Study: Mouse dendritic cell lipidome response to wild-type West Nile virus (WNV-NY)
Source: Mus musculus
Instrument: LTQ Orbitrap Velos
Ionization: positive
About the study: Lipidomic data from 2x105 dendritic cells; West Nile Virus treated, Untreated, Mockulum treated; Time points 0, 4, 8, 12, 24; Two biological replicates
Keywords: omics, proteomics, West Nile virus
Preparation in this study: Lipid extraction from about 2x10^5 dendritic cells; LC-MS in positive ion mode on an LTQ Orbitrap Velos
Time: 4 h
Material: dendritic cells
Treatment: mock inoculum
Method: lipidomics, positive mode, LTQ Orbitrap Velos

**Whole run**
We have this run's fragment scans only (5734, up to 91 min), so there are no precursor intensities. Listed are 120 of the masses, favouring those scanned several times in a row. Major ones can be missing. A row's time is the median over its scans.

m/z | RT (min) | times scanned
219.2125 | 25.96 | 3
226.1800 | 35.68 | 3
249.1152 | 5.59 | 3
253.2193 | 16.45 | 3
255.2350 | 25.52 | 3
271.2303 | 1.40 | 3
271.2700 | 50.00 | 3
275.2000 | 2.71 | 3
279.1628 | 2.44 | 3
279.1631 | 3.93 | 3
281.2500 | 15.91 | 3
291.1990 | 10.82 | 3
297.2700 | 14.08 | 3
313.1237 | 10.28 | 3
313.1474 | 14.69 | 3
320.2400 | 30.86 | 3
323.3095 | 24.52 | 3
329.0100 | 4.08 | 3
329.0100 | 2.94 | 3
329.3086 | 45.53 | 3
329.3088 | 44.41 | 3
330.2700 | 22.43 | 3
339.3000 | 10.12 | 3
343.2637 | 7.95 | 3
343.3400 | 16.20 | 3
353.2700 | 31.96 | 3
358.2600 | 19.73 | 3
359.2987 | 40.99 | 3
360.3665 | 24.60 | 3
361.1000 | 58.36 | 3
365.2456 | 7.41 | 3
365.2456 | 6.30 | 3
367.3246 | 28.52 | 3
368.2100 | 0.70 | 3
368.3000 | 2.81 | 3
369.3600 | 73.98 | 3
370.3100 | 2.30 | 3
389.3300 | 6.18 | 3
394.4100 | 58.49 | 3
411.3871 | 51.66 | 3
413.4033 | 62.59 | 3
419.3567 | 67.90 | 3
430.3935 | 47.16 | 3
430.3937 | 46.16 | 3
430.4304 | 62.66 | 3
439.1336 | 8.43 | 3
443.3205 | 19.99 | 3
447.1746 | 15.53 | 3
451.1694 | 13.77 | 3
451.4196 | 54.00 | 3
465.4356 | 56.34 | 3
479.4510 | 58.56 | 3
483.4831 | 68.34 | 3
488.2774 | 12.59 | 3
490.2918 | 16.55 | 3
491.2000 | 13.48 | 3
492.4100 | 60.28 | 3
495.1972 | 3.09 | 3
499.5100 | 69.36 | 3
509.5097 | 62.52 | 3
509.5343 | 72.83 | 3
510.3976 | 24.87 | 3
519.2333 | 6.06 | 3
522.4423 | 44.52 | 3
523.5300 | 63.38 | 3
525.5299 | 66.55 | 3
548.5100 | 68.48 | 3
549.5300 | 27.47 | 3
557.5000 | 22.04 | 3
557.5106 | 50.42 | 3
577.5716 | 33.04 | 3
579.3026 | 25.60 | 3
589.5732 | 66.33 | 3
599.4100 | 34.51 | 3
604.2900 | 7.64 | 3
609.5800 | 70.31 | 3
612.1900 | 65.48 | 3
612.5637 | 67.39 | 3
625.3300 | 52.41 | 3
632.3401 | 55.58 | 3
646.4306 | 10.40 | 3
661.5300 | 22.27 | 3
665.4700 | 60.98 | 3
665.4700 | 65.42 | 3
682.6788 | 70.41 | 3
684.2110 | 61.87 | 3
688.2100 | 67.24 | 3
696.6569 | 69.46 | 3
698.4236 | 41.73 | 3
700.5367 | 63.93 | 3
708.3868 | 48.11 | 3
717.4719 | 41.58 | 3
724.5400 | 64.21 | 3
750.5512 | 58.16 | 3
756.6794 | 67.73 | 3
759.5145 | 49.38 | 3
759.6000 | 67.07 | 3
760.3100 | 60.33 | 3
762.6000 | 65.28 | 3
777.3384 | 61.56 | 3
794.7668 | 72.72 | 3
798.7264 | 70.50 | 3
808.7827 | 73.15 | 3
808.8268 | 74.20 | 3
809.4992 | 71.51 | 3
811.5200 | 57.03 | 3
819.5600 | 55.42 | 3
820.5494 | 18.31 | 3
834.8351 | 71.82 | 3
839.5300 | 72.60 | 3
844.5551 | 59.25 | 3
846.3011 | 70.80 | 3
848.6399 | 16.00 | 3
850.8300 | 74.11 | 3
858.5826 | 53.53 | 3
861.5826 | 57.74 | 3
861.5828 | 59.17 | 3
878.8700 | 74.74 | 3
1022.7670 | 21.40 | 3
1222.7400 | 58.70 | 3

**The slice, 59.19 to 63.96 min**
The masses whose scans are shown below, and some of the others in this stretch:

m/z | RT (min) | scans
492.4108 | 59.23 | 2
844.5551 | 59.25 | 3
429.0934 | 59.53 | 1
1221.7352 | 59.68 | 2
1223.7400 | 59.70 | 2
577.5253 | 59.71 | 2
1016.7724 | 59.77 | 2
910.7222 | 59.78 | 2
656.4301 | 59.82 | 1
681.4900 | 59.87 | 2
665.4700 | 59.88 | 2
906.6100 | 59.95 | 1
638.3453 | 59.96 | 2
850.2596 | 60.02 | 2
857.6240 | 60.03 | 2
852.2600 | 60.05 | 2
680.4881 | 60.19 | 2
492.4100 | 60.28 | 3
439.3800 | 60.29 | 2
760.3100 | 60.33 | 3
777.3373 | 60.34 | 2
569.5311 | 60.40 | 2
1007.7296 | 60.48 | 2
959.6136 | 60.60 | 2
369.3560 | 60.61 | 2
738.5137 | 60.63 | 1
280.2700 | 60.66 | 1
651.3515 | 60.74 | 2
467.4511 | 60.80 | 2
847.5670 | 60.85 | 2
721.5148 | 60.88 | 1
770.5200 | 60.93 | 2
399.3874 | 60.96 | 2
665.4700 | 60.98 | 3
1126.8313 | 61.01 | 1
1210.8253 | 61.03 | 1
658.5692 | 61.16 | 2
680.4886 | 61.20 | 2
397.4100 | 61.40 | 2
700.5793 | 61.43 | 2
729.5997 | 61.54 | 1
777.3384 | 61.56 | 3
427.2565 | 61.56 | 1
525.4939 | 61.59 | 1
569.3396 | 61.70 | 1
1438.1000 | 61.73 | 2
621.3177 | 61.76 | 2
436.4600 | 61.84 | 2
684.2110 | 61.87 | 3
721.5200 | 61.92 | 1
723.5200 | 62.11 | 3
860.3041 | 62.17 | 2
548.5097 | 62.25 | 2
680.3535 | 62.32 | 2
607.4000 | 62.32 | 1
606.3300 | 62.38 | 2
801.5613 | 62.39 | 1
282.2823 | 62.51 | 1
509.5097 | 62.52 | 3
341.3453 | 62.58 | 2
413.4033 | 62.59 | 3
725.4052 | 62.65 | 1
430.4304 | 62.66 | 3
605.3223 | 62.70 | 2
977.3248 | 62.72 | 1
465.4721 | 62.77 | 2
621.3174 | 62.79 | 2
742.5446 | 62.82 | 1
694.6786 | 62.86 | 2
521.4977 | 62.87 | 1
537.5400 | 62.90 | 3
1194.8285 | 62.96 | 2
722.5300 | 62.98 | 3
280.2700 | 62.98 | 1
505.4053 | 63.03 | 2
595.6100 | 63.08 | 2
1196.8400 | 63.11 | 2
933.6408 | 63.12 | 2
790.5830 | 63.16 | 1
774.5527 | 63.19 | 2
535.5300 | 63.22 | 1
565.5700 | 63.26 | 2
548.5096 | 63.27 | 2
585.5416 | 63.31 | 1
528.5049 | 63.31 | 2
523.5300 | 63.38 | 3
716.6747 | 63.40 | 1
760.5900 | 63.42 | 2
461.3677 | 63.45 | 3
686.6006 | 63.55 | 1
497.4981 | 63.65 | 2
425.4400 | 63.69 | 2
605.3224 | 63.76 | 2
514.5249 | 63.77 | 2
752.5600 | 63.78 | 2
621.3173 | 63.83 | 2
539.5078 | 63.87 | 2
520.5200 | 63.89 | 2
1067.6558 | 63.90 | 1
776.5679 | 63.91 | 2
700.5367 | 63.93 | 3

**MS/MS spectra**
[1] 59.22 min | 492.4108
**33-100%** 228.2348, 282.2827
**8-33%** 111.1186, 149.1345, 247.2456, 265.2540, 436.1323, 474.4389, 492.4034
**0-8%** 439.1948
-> Fragments with one fitting formula: 149.1345 C11H17+, 111.1186 C8H15+. Tentative formulas, best first: C30H54NO4+ 0.41.

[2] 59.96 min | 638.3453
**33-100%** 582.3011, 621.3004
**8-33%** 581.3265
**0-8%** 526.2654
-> C35H41FN9O2+ fits the precursor's mass; [M+H]+ of C35H40FN9O2. Structure not assigned.
Peak assignments:
- 582.3011: C33H37FN7O2+ loss of C2H4N2

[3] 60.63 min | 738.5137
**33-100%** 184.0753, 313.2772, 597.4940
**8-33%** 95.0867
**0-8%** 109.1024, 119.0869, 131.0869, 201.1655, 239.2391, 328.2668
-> The ion is C41H73NO8P+.
Peak assignments:
- 597.4940: C39H65O4+ loss of C2H8NO4P
- 328.2668: C22H34NO+
- 313.2772: C19H37O3+
- 239.2391: C16H31O+
- 201.1655: C15H21+
- 184.0753: C5H15NO4P+
- 131.0869: C10H11+
- 119.0869: C9H11+
- 109.1024: C8H13+
- 95.0867: C7H11+

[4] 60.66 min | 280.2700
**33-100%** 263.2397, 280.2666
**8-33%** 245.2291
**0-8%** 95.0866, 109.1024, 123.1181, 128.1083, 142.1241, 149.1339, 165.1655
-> Not annotated.

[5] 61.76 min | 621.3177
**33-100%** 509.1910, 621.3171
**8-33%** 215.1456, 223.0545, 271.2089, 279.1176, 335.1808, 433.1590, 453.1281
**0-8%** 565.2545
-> Likely formula C33H50O7P2 ([M+H]+, ion C33H51O7P2+). Likely class: Benzene and substituted derivatives.
Peak assignments:
- 621.3171: C33H51O7P2+ (precursor)
- 565.2545: C29H43O7P2+ loss of C4H8
- 509.1910: C25H35O7P2+ loss of C8H16
- 453.1281: C21H27O7P2+ loss of C12H24
- 433.1590: C19H31O7P2+ loss of C14H20
- 279.1176: C15H20O3P+
- 271.2089: C19H27O+
- 223.0545: C11H12O3P+
- 215.1456: C15H19O+

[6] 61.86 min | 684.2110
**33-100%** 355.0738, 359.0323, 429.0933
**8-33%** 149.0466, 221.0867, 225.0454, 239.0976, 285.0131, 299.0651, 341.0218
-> Likely siloxane background ion.

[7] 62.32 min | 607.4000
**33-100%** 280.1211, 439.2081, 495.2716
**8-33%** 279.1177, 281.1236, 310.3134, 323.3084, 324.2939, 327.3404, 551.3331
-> No annotation.

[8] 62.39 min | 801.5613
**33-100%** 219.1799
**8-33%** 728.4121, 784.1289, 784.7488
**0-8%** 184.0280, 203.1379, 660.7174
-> Ion formula probably C48H73N4O6+.

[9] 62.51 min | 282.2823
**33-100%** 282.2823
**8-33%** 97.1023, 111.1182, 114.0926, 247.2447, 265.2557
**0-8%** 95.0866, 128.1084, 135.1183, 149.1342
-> The ion is C18H36NO+. Likely class: Fatty Acyls.
Peak assignments:
- 282.2823: C18H36NO+ (precursor)
- 265.2557: C18H33O+ loss of NH3
- 247.2447: C18H31+ loss of H2O + NH3
- 149.1342: C11H17+
- 135.1183: C10H15+
- 128.1084: C7H14NO+ loss of C11H22
- 114.0926: C6H12NO+ loss of C12H24
- 111.1182: C8H15+ loss of C10H21NO
- 97.1023: C7H13+ loss of C11H23NO
- 95.0866: C7H11+ loss of C11H25NO

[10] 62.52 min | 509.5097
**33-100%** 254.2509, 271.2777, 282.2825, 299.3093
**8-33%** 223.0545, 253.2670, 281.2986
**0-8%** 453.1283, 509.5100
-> Likely formula C32H64N2O2 ([M+H]+, ion C32H65N2O2+).
Chance of each structure for C32H64N2O2 [M+H]+:
- N-[2-(tetradecanoylamino)ethyl]hexadecanamide, CCCCCCCCCCCCCCCC(=O)NCCNC(=O)CCCCCCCCCCCCC, p=50%
- other, p=50%
Peak assignments:
- 509.5100: C32H65N2O2+ (precursor)
- 299.3093: C18H39N2O+
- 282.2825: C18H36NO+
- 281.2986: C18H37N2+
- 271.2777: C16H35N2O+
- 254.2509: C16H32NO+
- 253.2670: C16H33N2+

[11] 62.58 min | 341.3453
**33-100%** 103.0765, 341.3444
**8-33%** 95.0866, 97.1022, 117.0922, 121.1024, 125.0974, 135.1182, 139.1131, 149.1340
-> Likely formula C22H44O2 ([M+H]+, ion C22H45O2+). Likely class: Fatty Acyls.
Chance of each structure for C22H44O2 [M+H]+:
- Methyl heneicosanoate, CCCCCCCCCCCCCCCCCCCCC(=O)OC, p=9%
- other, p=91%
Peak assignments:
- 341.3444: C22H45O2+ (precursor)
- 149.1340: C11H17+
- 139.1131: C9H15O+
- 135.1182: C10H15+
- 125.0974: C8H13O+
- 121.1024: C9H13+
- 117.0922: C6H13O2+
- 103.0765: C5H11O2+
- 97.1022: C7H13+
- 95.0866: C7H11+

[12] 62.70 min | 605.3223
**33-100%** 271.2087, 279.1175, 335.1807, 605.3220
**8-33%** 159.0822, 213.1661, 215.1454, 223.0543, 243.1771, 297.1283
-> [M+H]+ of C33H50O6P2: Bis (2,4-di-tert-butylphenyl) pentaerythritol diphosphite, CC(C)(C)c1ccc(OP2OCC3(CO2)COP(Oc2ccc(C(C)(C)C)cc2C(C)(C)C)OC3)c(C(C)(C)C)c1, or an isomer much like it. Likely class: Benzene and substituted derivatives.
Chance of each structure for C33H50O6P2 [M+H]+:
- Bis (2,4-di-tert-butylphenyl) pentaerythritol diphosphite, CC(C)(C)c1ccc(OP2OCC3(CO2)COP(Oc2ccc(C(C)(C)C)cc2C(C)(C)C)OC3)c(C(C)(C)C)c1, p=41%
- other, p=59%
Peak assignments:
- 605.3220: C33H51O6P2+ (precursor)
- 279.1175: C15H20O3P+
- 271.2087: C19H27O+
- 243.1771: C17H23O+
- 223.0543: C11H12O3P+
- 215.1454: C15H19O+
- 213.1661: C16H21+
- 159.0822: C11H11O+

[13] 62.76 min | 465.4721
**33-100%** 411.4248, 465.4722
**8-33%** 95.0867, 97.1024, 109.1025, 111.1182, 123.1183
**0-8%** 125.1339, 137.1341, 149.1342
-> Fragments with one fitting formula: 149.1342 C11H17+, 137.1341 C10H17+, 125.1339 C9H17+, 123.1183 C9H15+, 111.1182 C8H15+, 109.1025 C8H13+, 97.1024 C7H13+, 95.0867 C7H11+. Tentative formulas, best first: C31H61O2+ 0.41.

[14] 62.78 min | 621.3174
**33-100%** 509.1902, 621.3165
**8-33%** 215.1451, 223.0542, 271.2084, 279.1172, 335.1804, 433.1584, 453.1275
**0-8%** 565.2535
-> Likely formula C33H50O7P2 ([M+H]+, ion C33H51O7P2+). Likely class: Benzene and substituted derivatives.
Peak assignments:
- 621.3165: C33H51O7P2+ (precursor)
- 565.2535: C29H43O7P2+ loss of C4H8
- 509.1902: C25H35O7P2+ loss of C8H16
- 453.1275: C21H27O7P2+ loss of C12H24
- 433.1584: C19H31O7P2+ loss of C14H20
- 271.2084: C19H27O+
- 223.0542: C11H12O3P+
- 215.1451: C15H19O+

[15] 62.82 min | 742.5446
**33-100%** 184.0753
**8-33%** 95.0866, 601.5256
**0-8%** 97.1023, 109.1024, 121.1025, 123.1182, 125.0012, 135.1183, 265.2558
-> The ion is C41H77NO8P+. Likely class: Glycerophospholipids.
Peak assignments:
- 601.5256: C39H69O4+ loss of C2H8NO4P
- 265.2558: C18H33O+
- 184.0753: C5H15NO4P+
- 135.1183: C10H15+
- 123.1182: C9H15+
- 121.1025: C9H13+
- 109.1024: C8H13+
- 95.0866: C7H11+

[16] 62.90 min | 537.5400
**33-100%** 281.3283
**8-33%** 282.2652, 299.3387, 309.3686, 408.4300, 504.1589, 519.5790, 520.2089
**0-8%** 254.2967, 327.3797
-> The ion is C34H69N2O2+. A better scan would help confirm this. Much of the strong signal is not assigned to this ion.

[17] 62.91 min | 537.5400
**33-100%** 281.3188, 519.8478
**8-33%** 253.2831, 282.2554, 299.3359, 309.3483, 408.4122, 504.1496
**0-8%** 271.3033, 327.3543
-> The ion is C34H69N2O2+. A better scan would help confirm this.

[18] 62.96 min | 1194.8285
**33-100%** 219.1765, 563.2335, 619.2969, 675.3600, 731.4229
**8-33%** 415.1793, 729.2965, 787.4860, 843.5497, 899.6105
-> Ion formula probably C73H112NO12+.
Peak assignments:
- 899.6105: C56H83O9+
- 843.5497: C52H75O9+
- 787.4860: C48H67O9+
- 731.4229: C44H59O9+
- 729.2965: C41H45O12+
- 675.3600: C40H51O9+
- 415.1793: C23H27O7+
- 219.1765: C15H23O+

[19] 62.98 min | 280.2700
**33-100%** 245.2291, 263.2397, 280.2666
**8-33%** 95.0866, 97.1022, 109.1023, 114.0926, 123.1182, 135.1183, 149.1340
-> Unknown.

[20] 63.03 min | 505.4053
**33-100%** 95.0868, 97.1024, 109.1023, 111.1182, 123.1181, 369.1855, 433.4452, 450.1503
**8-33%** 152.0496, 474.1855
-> Fragments with one fitting formula: 123.1181 C9H15+, 111.1182 C8H15+, 109.1023 C8H13+, 97.1024 C7H13+, 95.0868 C7H11+.

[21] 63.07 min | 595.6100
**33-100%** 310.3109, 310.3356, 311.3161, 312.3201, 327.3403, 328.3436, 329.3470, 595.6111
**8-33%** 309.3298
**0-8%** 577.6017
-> Ion formula probably C38H77N2O2+. What was isolated is the M+2 isotope of that ion.

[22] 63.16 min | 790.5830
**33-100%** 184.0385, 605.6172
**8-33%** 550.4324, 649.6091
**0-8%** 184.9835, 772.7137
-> Tentatively the lipid PC O-38:7 (C46H80NO7P, [M+H]+).
Peak assignments:
- 184.0385: C4H11NO5P+

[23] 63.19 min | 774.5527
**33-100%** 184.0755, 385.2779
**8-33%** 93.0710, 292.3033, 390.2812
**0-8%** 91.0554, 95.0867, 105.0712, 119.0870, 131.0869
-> The ion is C45H77NO7P+. Likely class: Glycerophospholipids.
Peak assignments:
- 292.3033: C20H38N+
- 184.0755: C5H15NO4P+
- 131.0869: C10H11+
- 119.0870: C9H11+
- 105.0712: C8H9+
- 95.0867: C7H11+
- 93.0710: C7H9+
- 91.0554: C7H7+

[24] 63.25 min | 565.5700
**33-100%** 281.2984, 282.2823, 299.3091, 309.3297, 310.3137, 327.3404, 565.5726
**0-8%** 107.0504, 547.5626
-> Likely N-[2-(hexadecanoylamino)ethyl]octadecanamide, CCCCCCCCCCCCCCCCCC(=O)NCCNC(=O)CCCCCCCCCCCCCCC or a close isomer (C36H72N2O2, [M+H]+).
Peak assignments:
- 565.5726: C36H73N2O2+ (precursor)
- 327.3404: C20H43N2O+
- 310.3137: C20H40NO+
- 309.3297: C20H41N2+
- 299.3091: C18H39N2O+
- 282.2823: C18H36NO+
- 281.2984: C18H37N2+
- 107.0504: C7H7O+

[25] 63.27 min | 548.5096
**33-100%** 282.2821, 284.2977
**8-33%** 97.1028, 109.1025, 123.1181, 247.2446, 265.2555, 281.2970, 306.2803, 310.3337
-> Tentative formulas, best first: C35H66NO3+ 0.51. The first would be C35H65NO3 as [M+H]+. If C35H66NO3+: fragments: 284.2977 C18H38NO+, 282.2821 C18H36NO+, 265.2555 C18H33O+, 247.2446 C18H31+, 123.1181 C9H15+, 109.1025 C8H13+, 97.1028 C7H13+.

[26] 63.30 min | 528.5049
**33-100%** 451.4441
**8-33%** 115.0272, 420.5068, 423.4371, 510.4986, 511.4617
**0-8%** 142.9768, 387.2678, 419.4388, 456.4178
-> Ion formula probably C32H66NO4+.

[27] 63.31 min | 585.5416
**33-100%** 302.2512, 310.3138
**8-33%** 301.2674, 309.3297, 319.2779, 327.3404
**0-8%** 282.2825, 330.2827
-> Likely formula C38H68N2O2 ([M+H]+, ion C38H69N2O2+).
Peak assignments:
- 327.3404: C20H43N2O+
- 319.2779: C20H35N2O+
- 310.3138: C20H40NO+
- 309.3297: C20H41N2+
- 302.2512: C20H32NO+
- 301.2674: C20H33N2+
- 282.2825: C18H36NO+

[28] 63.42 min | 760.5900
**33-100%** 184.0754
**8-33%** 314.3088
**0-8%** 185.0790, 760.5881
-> Likely formula C42H82NO8P ([M+H]+, ion C42H83NO8P+). Likely class: Glycerophospholipids.
Peak assignments:
- 760.5881: C42H83NO8P+ (precursor)
- 314.3088: C19H40NO2+
- 184.0754: C5H15NO4P+

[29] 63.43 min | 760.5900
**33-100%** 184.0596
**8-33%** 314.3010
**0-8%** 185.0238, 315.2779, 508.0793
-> Ion formula probably C42H83NO8P+.

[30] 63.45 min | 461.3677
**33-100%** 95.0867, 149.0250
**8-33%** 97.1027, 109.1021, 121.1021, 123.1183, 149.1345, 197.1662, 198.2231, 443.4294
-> The ion is C29H49O4+.
Peak assignments:
- 149.1345: C11H17+
- 149.0250: C8H5O3+
- 123.1183: C9H15+
- 121.1021: C9H13+
- 109.1021: C8H13+
- 97.1027: C7H13+
- 95.0867: C7H11+

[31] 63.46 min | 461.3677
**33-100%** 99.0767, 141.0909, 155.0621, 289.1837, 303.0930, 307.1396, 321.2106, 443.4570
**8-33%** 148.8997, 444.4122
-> The ion is C29H49O4+. A better scan would help confirm this. Much of the strong signal is not assigned to this ion.

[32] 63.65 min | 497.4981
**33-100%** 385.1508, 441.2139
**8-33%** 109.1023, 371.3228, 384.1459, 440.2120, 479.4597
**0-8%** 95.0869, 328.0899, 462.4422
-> Fragments with one fitting formula: 109.1023 C8H13+, 95.0869 C7H11+.

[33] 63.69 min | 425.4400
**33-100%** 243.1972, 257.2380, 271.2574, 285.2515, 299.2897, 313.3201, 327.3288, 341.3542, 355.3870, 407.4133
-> The ion is C28H57O2+. A better scan would help confirm this. Much of the strong signal is not assigned to this ion.

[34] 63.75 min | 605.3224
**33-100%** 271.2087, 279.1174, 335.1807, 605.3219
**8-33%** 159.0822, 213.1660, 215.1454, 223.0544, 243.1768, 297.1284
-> [M+H]+ of C33H50O6P2: Bis (2,4-di-tert-butylphenyl) pentaerythritol diphosphite, CC(C)(C)c1ccc(OP2OCC3(CO2)COP(Oc2ccc(C(C)(C)C)cc2C(C)(C)C)OC3)c(C(C)(C)C)c1, or an isomer much like it. Likely class: Benzene and substituted derivatives.
Chance of each structure for C33H50O6P2 [M+H]+:
- Bis (2,4-di-tert-butylphenyl) pentaerythritol diphosphite, CC(C)(C)c1ccc(OP2OCC3(CO2)COP(Oc2ccc(C(C)(C)C)cc2C(C)(C)C)OC3)c(C(C)(C)C)c1, p=41%
- other, p=59%
Peak assignments:
- 605.3219: C33H51O6P2+ (precursor)
- 279.1174: C15H20O3P+
- 271.2087: C19H27O+
- 243.1768: C17H23O+
- 223.0544: C11H12O3P+
- 215.1454: C15H19O+
- 213.1660: C16H21+
- 159.0822: C11H11O+

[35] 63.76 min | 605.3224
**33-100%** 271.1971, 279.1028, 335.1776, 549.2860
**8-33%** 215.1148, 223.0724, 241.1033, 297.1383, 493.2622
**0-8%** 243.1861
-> [M+H]+ of C33H50O6P2, probably Bis (2,4-di-tert-butylphenyl) pentaerythritol diphosphite, CC(C)(C)c1ccc(OP2OCC3(CO2)COP(Oc2ccc(C(C)(C)C)cc2C(C)(C)C)OC3)c(C(C)(C)C)c1. A better scan would help confirm this.
Chance of each structure for C33H50O6P2 [M+H]+:
- Bis (2,4-di-tert-butylphenyl) pentaerythritol diphosphite, CC(C)(C)c1ccc(OP2OCC3(CO2)COP(Oc2ccc(C(C)(C)C)cc2C(C)(C)C)OC3)c(C(C)(C)C)c1, p=73%
- other, p=27%
Peak assignments:
- 335.1776: C12H33O6P2+
- 241.1033: C19H13+

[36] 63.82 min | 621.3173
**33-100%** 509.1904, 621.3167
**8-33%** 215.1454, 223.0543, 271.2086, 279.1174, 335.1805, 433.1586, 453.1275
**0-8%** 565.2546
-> Likely formula C33H50O7P2 ([M+H]+, ion C33H51O7P2+). Likely class: Benzene and substituted derivatives.
Peak assignments:
- 621.3167: C33H51O7P2+ (precursor)
- 565.2546: C29H43O7P2+ loss of C4H8
- 509.1904: C25H35O7P2+ loss of C8H16
- 453.1275: C21H27O7P2+ loss of C12H24
- 433.1586: C19H31O7P2+ loss of C14H20
- 279.1174: C15H20O3P+
- 271.2086: C19H27O+
- 223.0543: C11H12O3P+
- 215.1454: C15H19O+

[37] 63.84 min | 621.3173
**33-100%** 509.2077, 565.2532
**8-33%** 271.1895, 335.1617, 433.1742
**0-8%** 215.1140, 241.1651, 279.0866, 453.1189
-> Likely formula C33H50O7P2 ([M+H]+, ion C33H51O7P2+). Likely class: Benzene and substituted derivatives. A better scan would help confirm this.
Chance of each structure for C33H50O7P2 [M+H]+:
- CC(C)(C)c1ccc(OP2OCC3(CO2)COP(=O)(Oc2ccc(C(C)(C)C)cc2C(C)(C)C)OC3)c(C(C)(C)C)c1, p=29%
- CC(C)(C)c1ccc(OP2(=O)OCC3(CO2)COP(=O)(c2ccc(C(C)(C)C)cc2C(C)(C)C)OC3)c(C(C)(C)C)c1 (in silico), p=3%
- other, p=68%
Peak assignments:
- 565.2532: C29H43O7P2+ loss of C4H8
- 433.1742: C23H31O4P2+ loss of C10H20O3

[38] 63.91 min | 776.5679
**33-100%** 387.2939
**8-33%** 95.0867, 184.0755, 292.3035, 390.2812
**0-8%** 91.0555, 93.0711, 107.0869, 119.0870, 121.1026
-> The ion is C45H79NO7P+. Likely class: Glycerophospholipids.
Peak assignments:
- 387.2939: C25H39O3+
- 292.3035: C20H38N+
- 184.0755: C5H15NO4P+
- 121.1026: C9H13+
- 119.0870: C9H11+
- 107.0869: C8H11+
- 95.0867: C7H11+
- 93.0711: C7H9+
- 91.0555: C7H7+

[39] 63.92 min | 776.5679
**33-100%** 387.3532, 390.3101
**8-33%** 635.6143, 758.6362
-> The ion is C45H79NO7P+. Likely class: Glycerophospholipids. A better scan would help confirm this.

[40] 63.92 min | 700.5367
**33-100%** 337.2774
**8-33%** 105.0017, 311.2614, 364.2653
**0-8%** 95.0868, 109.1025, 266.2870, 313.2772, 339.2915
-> The ion is C39H75NO7P+. Likely class: Glycerophospholipids.
Peak assignments:
- 337.2774: C21H37O3+
- 311.2614: C19H35O3+
- 266.2870: C18H36N+
- 95.0868: C7H11+

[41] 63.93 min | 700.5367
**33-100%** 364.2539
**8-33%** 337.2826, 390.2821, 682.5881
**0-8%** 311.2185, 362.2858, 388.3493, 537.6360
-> Tentatively the lipid PE 34:1 (C39H76NO8P, [M+H-H2O]+).
Peak assignments:
- 390.2821: C20H41NO4P+
- 364.2539: C21H34NO4+

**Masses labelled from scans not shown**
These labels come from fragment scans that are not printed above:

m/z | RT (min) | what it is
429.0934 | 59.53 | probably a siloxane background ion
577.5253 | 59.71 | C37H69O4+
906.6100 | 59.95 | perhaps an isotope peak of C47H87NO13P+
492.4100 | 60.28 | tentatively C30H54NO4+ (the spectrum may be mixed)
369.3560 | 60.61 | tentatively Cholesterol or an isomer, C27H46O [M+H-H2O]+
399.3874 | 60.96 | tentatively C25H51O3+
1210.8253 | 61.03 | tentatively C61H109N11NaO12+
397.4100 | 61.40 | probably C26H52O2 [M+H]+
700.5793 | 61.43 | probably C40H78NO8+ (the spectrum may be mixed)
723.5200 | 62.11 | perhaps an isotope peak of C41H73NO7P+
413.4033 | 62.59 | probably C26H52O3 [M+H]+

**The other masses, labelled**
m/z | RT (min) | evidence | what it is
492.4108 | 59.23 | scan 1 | unknown
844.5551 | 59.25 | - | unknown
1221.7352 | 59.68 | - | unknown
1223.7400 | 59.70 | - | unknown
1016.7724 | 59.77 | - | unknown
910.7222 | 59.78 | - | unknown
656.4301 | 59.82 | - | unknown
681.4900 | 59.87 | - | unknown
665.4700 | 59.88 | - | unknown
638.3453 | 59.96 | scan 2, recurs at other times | probably C35H40FN9O2 [M+H]+ (perhaps background, or a peak's tail)
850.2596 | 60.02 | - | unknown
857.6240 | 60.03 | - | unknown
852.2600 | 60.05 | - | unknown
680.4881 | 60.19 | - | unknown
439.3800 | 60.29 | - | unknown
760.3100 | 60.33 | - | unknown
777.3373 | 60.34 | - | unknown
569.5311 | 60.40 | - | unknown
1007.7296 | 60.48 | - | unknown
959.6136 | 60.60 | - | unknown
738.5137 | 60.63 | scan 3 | C41H73NO8P+
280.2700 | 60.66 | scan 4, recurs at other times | unknown (perhaps background, or a peak's tail)
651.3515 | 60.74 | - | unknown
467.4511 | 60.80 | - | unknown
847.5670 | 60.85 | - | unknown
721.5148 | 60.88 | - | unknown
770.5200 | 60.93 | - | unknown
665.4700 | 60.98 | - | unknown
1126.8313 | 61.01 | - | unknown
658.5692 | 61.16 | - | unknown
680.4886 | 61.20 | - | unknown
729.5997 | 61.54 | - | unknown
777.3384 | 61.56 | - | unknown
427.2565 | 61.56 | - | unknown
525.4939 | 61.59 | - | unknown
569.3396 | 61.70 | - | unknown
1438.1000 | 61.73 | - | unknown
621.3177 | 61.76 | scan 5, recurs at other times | probably C33H50O7P2 [M+H]+ (perhaps background, or a peak's tail)
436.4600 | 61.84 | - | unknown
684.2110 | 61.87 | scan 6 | probably a siloxane background ion
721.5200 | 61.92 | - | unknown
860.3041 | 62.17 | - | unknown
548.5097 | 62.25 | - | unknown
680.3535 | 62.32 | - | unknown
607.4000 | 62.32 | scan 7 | unknown
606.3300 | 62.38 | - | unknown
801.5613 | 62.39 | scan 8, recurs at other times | tentatively C48H73N4O6+ (perhaps background, or a peak's tail)
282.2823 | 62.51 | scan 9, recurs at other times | C18H36NO+ (perhaps background, or a peak's tail)
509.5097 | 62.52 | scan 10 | probably C32H64N2O2 [M+H]+
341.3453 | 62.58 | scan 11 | probably C22H44O2 [M+H]+
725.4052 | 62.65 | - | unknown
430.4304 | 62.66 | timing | probably [M+NH4]+ of the molecule that gives 413.4033 (C26H52O3)
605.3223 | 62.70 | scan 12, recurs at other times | Bis (2,4-di-tert-butylphenyl) pentaerythritol diphosphite or an isomer, C33H50O6P2 [M+H]+, usually a lab contaminant (perhaps background, or a peak's tail)
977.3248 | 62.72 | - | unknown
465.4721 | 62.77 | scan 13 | unknown
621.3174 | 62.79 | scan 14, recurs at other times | probably C33H50O7P2 [M+H]+ (perhaps background, or a peak's tail)
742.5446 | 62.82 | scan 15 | C41H77NO8P+
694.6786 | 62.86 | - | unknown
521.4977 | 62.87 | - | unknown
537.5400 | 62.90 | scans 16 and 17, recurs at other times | probably C34H69N2O2+ (the spectrum may be mixed) (perhaps background, or a peak's tail)
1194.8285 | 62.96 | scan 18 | tentatively C73H112NO12+
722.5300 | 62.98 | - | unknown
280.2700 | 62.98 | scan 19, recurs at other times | unknown (perhaps background, or a peak's tail)
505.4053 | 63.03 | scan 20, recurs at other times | unknown (perhaps background, or a peak's tail)
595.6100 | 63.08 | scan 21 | perhaps an isotope peak of C38H77N2O2+
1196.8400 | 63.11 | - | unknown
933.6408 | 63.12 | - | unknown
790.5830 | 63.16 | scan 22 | tentatively PC O-38:7, C46H80NO7P [M+H]+
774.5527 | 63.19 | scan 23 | C45H77NO7P+
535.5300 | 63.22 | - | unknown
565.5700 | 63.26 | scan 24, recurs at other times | likely N-[2-(hexadecanoylamino)ethyl]octadecanamide or an isomer, C36H72N2O2 [M+H]+, usually a lab contaminant (perhaps background, or a peak's tail)
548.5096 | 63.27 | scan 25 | unknown
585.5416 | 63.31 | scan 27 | probably C38H68N2O2 [M+H]+
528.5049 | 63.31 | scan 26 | tentatively C32H66NO4+
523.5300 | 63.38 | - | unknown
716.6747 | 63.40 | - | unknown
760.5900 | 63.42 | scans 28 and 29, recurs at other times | probably C42H82NO8P [M+H]+ (perhaps background, or a peak's tail)
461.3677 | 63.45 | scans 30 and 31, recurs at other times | C29H49O4+ (perhaps background, or a peak's tail)
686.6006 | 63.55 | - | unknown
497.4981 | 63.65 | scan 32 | unknown
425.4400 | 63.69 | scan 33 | probably C28H57O2+ (the spectrum may be mixed)
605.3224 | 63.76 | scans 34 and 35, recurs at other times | Bis (2,4-di-tert-butylphenyl) pentaerythritol diphosphite or an isomer, C33H50O6P2 [M+H]+, usually a lab contaminant (perhaps background, or a peak's tail)
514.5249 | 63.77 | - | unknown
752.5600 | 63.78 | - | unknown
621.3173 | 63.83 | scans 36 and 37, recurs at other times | probably C33H50O7P2 [M+H]+ (perhaps background, or a peak's tail)
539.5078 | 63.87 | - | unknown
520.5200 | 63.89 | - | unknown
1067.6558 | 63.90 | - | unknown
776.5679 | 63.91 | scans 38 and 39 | C45H79NO7P+
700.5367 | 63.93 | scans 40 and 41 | tentatively PE 34:1, C39H76NO8P [M+H-H2O]+

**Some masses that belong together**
- At 62.59 min, 2 masses probably come from one molecule, C26H52O3: 413.4033 [M+H]+ and 430.4304 [M+NH4]+.